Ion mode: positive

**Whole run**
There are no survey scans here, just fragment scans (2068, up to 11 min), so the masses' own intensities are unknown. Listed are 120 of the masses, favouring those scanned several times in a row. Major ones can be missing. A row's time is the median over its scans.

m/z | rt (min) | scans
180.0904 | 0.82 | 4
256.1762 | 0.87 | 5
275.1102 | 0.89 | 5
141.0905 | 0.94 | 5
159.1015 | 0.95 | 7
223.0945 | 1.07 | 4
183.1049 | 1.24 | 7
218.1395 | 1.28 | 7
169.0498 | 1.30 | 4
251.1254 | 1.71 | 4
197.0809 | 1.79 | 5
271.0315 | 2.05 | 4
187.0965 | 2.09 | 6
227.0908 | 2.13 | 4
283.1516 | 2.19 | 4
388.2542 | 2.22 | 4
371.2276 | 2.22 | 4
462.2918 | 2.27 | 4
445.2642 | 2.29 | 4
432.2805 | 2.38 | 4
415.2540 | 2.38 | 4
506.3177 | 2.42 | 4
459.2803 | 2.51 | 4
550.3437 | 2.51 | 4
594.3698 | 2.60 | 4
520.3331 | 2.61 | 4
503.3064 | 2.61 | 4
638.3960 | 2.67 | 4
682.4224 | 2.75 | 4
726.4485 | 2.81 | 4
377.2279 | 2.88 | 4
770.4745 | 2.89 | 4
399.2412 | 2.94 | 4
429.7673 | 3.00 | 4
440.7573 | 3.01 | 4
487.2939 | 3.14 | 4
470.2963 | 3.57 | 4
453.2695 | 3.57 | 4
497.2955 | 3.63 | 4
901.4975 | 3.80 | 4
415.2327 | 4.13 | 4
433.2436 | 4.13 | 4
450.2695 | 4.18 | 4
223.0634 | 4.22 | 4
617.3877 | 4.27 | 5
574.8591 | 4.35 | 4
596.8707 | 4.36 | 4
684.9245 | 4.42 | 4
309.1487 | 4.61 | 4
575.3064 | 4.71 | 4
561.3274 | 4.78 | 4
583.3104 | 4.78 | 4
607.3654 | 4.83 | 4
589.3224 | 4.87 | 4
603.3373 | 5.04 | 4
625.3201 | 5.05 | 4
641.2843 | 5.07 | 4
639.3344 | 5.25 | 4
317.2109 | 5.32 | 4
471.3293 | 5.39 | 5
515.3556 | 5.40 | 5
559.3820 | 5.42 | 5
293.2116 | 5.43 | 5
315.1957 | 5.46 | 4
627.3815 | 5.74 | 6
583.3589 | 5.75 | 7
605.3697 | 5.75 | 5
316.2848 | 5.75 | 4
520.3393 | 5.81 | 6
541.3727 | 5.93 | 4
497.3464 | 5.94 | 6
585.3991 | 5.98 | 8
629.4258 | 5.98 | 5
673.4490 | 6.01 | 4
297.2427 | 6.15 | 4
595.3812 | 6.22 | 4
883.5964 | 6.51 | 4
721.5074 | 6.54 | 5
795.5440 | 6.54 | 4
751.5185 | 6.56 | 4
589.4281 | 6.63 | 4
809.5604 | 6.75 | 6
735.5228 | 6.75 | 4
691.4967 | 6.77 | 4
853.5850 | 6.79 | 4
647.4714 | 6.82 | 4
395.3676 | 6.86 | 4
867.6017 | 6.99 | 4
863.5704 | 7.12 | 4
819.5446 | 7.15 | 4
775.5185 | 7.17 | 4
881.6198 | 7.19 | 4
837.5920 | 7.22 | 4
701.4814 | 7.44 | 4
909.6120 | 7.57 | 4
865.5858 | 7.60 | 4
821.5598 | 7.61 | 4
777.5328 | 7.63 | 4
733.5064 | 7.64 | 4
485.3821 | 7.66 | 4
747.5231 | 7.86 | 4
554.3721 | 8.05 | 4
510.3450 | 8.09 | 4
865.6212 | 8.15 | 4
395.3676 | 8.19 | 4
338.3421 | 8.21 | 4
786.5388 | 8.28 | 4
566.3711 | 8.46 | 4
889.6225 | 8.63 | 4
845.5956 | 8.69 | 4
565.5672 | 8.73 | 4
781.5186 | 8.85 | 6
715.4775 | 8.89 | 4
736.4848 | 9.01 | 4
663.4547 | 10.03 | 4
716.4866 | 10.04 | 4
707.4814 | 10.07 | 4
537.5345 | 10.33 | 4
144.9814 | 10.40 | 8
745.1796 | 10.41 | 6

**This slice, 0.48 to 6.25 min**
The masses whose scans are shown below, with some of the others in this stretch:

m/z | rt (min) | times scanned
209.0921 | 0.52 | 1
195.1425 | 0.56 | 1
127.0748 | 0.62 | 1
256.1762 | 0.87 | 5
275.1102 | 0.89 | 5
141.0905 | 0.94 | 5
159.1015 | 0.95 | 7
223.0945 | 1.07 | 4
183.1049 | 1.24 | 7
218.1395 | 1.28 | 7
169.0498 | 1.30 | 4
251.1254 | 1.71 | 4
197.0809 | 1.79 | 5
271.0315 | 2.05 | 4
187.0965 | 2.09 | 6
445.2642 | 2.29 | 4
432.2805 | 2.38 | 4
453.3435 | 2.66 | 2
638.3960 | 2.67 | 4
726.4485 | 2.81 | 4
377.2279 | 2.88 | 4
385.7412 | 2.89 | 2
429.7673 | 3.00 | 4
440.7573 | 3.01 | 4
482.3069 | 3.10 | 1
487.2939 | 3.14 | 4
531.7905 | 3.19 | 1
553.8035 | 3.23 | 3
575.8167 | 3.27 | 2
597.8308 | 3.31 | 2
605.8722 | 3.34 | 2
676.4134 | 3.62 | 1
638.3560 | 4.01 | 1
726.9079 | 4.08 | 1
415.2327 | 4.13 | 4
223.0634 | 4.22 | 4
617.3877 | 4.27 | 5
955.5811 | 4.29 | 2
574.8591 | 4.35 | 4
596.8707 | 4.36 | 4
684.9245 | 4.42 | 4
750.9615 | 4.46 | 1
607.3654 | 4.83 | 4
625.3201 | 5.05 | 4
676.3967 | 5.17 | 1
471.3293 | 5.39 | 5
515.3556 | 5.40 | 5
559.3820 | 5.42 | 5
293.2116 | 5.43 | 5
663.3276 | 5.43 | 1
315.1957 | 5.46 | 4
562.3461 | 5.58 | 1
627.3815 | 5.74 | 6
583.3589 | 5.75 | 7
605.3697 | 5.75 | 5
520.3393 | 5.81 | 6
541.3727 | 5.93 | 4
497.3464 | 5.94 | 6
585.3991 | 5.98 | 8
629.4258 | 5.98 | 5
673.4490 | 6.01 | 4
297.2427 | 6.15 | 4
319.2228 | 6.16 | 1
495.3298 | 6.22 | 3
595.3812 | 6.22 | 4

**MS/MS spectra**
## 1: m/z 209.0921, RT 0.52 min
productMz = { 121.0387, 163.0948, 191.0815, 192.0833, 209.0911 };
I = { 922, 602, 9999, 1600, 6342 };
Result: Tentative composition C10H13N2O3+. This spectrum alone may not be enough to confirm it. Confidence 0.64.
Annotated peaks:
- 209.0911 = precursor
- 191.0815 = C10H11N2O2+ (H2O lost)
- 121.0387 = C6H5N2O+ (C4H8O2 lost)

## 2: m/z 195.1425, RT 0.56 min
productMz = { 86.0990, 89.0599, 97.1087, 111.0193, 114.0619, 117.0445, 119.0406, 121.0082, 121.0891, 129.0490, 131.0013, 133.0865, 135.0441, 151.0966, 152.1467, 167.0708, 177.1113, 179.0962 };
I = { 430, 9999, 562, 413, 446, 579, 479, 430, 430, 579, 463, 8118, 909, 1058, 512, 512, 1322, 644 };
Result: No annotation.

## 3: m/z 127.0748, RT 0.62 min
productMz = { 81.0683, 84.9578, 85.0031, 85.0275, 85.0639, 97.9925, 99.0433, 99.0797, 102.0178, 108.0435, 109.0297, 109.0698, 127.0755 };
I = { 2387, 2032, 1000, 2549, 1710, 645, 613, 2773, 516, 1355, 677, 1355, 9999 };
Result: Ion formula C7H11O2+; adduct and structure open. This scan alone may not settle the call.

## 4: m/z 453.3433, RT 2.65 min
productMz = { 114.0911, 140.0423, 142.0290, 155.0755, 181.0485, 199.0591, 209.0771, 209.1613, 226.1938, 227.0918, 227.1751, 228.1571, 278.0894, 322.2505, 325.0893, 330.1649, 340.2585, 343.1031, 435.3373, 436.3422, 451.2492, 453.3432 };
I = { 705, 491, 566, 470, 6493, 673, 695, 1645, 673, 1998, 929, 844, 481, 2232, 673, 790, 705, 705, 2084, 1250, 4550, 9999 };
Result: [M+H]+ of C24H44N4O4; best candidate, uncertain: O=C1CCCCCNC(=O)CCCCCNC(=O)CCCCCNC(=O)CCCCCN1. This scan alone may not settle the call. Confidence 0.60.
Annotated peaks:
- 453.3432 = precursor
- 340.2585 = C18H34N3O3+
- 322.2505 = C20H34O3+•
- 227.1751 = C12H23N2O2+
- 209.1613 = C7H21N4O3+
- 199.0591 = C7H9N3O4+•
- 181.0485 = C9H9O4+
- 114.0911 = C6H12NO+
Possible structures for C24H44N4O4 [M+H]+ (probability):
- O=C1CCCCCNC(=O)CCCCCNC(=O)CCCCCNC(=O)CCCCCN1, p=60%
- something else, p=40%

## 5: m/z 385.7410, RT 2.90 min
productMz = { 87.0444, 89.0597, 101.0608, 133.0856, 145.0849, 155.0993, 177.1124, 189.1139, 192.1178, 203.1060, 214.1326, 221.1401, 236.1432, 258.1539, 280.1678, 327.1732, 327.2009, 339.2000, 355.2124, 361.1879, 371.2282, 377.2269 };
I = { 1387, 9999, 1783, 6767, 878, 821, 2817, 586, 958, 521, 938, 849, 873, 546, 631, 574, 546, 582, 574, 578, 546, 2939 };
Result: Fragments with one fitting formula: 89.0597 C4H9O2+, 87.0444 C4H7O2+. Often a marker: 89.0597 (polyethylene glycol unit); isomers are possible.

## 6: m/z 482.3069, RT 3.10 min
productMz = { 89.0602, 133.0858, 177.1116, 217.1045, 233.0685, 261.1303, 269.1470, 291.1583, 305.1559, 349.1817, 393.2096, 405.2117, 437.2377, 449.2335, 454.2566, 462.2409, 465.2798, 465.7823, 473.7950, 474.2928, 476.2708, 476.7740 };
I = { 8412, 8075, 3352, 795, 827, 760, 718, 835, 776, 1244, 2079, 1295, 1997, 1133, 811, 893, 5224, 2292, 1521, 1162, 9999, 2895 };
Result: Mass differences fit NH3 to 465.2798. Fragments with one fitting formula: 89.0602 C4H9O2+. Often a marker: 89.0602 (polyethylene glycol unit); isomers are possible.

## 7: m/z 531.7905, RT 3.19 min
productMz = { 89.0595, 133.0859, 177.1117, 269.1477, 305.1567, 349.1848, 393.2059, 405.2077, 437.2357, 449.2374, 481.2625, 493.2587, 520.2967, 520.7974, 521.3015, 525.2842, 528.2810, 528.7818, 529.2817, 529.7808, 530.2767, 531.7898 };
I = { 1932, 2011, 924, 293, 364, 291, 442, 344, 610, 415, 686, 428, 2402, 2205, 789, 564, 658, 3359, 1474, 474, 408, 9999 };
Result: Fragments with one fitting formula: 89.0595 C4H9O2+. Often a marker: 89.0595 (polyethylene glycol unit); isomers are possible.

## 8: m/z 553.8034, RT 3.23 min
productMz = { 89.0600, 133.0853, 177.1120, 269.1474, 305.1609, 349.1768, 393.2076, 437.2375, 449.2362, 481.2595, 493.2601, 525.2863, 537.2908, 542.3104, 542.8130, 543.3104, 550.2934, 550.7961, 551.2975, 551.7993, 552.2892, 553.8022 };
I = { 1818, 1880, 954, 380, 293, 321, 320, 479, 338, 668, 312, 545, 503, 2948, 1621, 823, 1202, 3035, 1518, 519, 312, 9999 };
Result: Fragments with one fitting formula: 89.0600 C4H9O2+. Often a marker: 89.0600 (polyethylene glycol unit); isomers are possible.

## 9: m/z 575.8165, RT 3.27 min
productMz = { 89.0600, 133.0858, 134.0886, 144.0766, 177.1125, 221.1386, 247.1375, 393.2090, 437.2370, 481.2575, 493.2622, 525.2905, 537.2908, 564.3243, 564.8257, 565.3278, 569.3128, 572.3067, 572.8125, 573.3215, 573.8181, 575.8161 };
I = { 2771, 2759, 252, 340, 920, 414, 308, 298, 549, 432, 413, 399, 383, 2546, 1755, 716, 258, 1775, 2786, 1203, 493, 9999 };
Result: Fragments with one fitting formula: 144.0766 C5H10N3O2+, 89.0600 C4H9O2+. Often a marker: 89.0600 (polyethylene glycol unit); isomers are possible.

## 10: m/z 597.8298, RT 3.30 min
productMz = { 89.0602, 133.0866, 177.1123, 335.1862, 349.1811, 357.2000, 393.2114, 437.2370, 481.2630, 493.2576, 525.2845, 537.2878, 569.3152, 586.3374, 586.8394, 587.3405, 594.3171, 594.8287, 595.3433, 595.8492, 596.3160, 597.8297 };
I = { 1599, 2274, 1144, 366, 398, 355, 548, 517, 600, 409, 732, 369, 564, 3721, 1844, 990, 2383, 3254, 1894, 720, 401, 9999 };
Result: Fragments with one fitting formula: 89.0602 C4H9O2+. Often a marker: 89.0602 (polyethylene glycol unit); isomers are possible.

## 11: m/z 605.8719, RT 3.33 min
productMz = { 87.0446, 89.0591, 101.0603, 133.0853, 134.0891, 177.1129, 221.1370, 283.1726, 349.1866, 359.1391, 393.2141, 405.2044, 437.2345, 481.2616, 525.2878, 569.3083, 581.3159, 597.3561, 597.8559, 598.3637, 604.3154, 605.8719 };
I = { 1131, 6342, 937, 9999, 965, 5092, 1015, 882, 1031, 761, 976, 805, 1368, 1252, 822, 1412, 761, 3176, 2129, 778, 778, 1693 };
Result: Fragments with one fitting formula: 89.0591 C4H9O2+, 87.0446 C4H7O2+. Often a marker: 89.0591 (polyethylene glycol unit); isomers are possible.

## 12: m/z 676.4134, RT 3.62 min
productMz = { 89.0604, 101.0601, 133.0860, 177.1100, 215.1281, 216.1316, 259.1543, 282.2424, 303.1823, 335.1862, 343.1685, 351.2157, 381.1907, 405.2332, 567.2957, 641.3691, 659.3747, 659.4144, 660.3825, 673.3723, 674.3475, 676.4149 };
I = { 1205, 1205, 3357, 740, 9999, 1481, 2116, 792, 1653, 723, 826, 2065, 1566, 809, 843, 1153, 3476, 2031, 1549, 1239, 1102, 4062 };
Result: Fragments with one fitting formula: 101.0601 C5H9O2+.

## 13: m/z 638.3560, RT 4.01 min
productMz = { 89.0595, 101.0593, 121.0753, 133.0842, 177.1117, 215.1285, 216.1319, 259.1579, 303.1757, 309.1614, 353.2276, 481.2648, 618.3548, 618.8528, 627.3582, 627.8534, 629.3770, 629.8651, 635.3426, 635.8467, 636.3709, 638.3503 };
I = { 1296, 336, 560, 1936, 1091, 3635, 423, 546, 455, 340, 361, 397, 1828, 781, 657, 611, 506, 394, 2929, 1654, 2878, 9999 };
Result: Fragments with one fitting formula: 121.0753 C7H9N2+, 89.0595 C4H9O2+. Often a marker: 89.0595 (polyethylene glycol unit); isomers are possible.

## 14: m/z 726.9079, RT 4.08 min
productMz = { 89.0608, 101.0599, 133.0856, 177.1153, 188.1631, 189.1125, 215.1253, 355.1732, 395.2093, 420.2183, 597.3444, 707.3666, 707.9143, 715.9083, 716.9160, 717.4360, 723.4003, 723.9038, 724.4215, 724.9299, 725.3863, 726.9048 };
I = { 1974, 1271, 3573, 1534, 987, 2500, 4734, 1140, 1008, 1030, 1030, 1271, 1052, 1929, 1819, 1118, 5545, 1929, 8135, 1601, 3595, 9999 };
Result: Fragments with one fitting formula: 101.0599 C5H9O2+.

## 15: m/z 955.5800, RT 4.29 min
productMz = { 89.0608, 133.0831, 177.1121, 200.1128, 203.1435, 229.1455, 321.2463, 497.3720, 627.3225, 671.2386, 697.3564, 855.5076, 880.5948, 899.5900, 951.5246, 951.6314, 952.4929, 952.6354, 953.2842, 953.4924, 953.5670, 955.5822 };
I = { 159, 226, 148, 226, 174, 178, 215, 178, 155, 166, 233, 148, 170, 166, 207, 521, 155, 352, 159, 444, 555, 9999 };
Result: No confident match or formula.

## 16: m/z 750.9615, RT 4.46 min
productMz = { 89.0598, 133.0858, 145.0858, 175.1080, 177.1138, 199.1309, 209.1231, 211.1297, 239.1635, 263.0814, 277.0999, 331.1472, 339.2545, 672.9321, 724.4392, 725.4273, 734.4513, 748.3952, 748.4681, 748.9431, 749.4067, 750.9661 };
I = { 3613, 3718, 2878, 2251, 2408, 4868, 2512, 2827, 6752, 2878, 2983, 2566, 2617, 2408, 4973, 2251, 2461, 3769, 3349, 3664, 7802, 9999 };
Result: Fragments with one fitting formula: 145.0858 C7H13O3+, 89.0598 C4H9O2+. Often a marker: 89.0598 (polyethylene glycol unit); isomers are possible.

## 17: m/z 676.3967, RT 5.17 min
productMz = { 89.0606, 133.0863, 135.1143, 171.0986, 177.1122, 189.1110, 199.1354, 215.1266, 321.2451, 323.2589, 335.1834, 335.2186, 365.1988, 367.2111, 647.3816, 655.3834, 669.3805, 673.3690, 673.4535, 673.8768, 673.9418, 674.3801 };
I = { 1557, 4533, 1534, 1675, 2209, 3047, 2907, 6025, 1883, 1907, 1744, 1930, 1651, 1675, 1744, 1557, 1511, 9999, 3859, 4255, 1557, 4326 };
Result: No confident match or formula.

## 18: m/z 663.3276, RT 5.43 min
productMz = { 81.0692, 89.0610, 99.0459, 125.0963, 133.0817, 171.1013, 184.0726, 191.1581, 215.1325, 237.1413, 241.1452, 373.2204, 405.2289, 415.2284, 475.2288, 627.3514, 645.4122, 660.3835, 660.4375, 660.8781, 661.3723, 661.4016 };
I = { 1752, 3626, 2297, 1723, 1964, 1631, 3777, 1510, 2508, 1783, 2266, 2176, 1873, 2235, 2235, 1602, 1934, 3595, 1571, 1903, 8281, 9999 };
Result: Mass differences fit HCl to 627.3514. Fragments with one fitting formula: 171.1013 C9H15O3+, 125.0963 C8H13O+, 81.0692 C6H9+.

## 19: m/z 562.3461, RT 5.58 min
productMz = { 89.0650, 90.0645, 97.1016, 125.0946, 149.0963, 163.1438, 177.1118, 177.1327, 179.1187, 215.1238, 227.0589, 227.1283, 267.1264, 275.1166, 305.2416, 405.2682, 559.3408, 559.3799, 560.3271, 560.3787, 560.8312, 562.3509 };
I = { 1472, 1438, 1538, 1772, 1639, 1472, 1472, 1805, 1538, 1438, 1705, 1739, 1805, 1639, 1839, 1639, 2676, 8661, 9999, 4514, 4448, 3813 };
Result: Fragments with one fitting formula: 163.1438 C7H19N2O2+, 149.0963 C10H13O+, 97.1016 C7H13+.

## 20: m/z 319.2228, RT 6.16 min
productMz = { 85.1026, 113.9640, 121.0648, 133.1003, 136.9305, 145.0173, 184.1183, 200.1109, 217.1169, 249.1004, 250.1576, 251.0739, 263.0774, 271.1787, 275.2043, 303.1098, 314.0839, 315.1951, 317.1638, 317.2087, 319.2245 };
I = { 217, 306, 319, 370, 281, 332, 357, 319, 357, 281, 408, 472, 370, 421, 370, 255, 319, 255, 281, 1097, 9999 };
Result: Tentative composition C18H32NaO3+. Another ion of the same compound would help confirm this.

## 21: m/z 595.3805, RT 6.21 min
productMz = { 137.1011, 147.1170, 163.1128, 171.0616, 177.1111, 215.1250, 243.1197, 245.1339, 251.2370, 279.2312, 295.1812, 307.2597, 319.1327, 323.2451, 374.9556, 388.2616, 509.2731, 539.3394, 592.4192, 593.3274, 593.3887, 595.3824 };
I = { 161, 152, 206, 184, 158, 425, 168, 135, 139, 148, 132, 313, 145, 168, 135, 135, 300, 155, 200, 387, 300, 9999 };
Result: Tentative composition C33H55O9+. This scan alone may not settle the call.

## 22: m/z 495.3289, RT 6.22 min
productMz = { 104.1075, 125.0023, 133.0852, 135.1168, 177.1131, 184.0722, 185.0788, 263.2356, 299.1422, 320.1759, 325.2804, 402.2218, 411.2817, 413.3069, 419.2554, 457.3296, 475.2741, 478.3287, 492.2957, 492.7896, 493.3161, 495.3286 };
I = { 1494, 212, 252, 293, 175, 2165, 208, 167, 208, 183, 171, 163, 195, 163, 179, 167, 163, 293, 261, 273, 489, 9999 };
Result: Fragments with one fitting formula: 135.1168 C10H15+, 104.1075 C5H14NO+. Often a marker: 104.1075 (choline); isomers are possible.

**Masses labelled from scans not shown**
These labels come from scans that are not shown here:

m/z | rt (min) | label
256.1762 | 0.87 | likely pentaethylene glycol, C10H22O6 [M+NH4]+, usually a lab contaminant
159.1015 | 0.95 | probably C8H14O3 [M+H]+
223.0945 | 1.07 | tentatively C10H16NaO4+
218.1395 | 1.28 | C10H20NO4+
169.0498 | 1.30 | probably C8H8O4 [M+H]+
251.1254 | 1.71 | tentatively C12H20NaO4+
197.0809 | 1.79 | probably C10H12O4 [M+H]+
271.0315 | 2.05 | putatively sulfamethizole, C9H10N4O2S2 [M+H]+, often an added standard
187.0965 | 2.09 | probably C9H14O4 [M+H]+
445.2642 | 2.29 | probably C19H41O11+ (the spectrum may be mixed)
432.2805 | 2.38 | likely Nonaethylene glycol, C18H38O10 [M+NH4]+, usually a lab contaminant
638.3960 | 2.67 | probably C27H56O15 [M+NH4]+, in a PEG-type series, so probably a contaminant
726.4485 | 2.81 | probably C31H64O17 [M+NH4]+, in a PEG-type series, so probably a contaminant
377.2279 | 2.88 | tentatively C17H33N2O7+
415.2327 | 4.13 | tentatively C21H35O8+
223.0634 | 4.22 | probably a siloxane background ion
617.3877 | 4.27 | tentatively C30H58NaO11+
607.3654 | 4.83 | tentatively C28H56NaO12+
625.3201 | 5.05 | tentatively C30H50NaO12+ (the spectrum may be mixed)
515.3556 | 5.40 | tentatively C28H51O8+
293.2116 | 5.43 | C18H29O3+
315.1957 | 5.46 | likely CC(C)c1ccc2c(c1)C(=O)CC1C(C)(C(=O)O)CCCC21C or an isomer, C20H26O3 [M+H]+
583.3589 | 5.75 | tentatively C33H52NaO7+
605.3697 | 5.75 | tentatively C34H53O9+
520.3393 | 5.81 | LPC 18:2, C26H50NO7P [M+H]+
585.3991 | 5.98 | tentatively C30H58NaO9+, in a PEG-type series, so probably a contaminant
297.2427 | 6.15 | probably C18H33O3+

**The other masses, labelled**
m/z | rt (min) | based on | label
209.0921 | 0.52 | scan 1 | tentatively C10H13N2O3+
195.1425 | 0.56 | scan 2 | unknown
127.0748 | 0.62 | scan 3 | probably C7H11O2+
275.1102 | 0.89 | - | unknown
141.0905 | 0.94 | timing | probably [M+H-H2O]+ of the molecule that gives 159.1015 (C8H14O3)
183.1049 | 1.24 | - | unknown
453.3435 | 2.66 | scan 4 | tentatively O=C1CCCCCNC(=O)CCCCCNC(=O)CCCCCNC(=O)CCCCCN1, C24H44N4O4 [M+H]+, usually a lab contaminant
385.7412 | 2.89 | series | likely a PEG-type polymer or detergent, one of a series with steps of C2H4O
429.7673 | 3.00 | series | likely a PEG-type polymer or detergent, one of a series with steps of C2H4O
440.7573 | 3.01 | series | likely a PEG-type polymer or detergent, one of a series with steps of C2H4O
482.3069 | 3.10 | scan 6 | unknown
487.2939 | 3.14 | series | likely a PEG-type polymer or detergent, one of a series with steps of C2H4O
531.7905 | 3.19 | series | likely a PEG-type polymer or detergent, one of a series with steps of C2H4O
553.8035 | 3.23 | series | likely a PEG-type polymer or detergent, one of a series with steps of C2H4O
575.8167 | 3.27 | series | likely a PEG-type polymer or detergent, one of a series with steps of C2H4O
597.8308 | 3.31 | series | likely a PEG-type polymer or detergent, one of a series with steps of C2H4O
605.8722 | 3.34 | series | likely a PEG-type polymer or detergent, one of a series with steps of C2H4O
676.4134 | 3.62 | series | likely a PEG-type polymer or detergent, one of a series with steps of C2H4O
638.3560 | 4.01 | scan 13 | unknown
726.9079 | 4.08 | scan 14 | unknown
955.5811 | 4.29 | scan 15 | unknown
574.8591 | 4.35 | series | likely a PEG-type polymer or detergent, one of a series with steps of C2H4O
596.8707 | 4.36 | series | likely a PEG-type polymer or detergent, one of a series with steps of C2H4O
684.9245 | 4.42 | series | likely a PEG-type polymer or detergent, one of a series with steps of C2H4O
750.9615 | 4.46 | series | likely a PEG-type polymer or detergent, one of a series with steps of C2H4O
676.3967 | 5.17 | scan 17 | unknown
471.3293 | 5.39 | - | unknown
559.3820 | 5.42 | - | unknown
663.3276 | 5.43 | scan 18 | unknown
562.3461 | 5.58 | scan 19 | unknown
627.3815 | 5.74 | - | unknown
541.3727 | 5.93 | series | likely a PEG-type polymer or detergent, one of a series with steps of C2H4O
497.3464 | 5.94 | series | likely a PEG-type polymer or detergent, one of a series with steps of C2H4O
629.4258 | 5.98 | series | likely a PEG-type polymer or detergent, one of a series with steps of C2H4O
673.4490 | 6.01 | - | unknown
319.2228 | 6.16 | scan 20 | tentatively C18H32NaO3+
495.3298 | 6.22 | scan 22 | unknown
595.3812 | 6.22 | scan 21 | tentatively C33H55O9+, in a PEG-type series, so probably a contaminant

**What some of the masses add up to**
- At 0.95 min, 2 masses probably come from one molecule, C8H14O3: 159.1015 [M+H]+ and 141.0905 [M+H-H2O]+.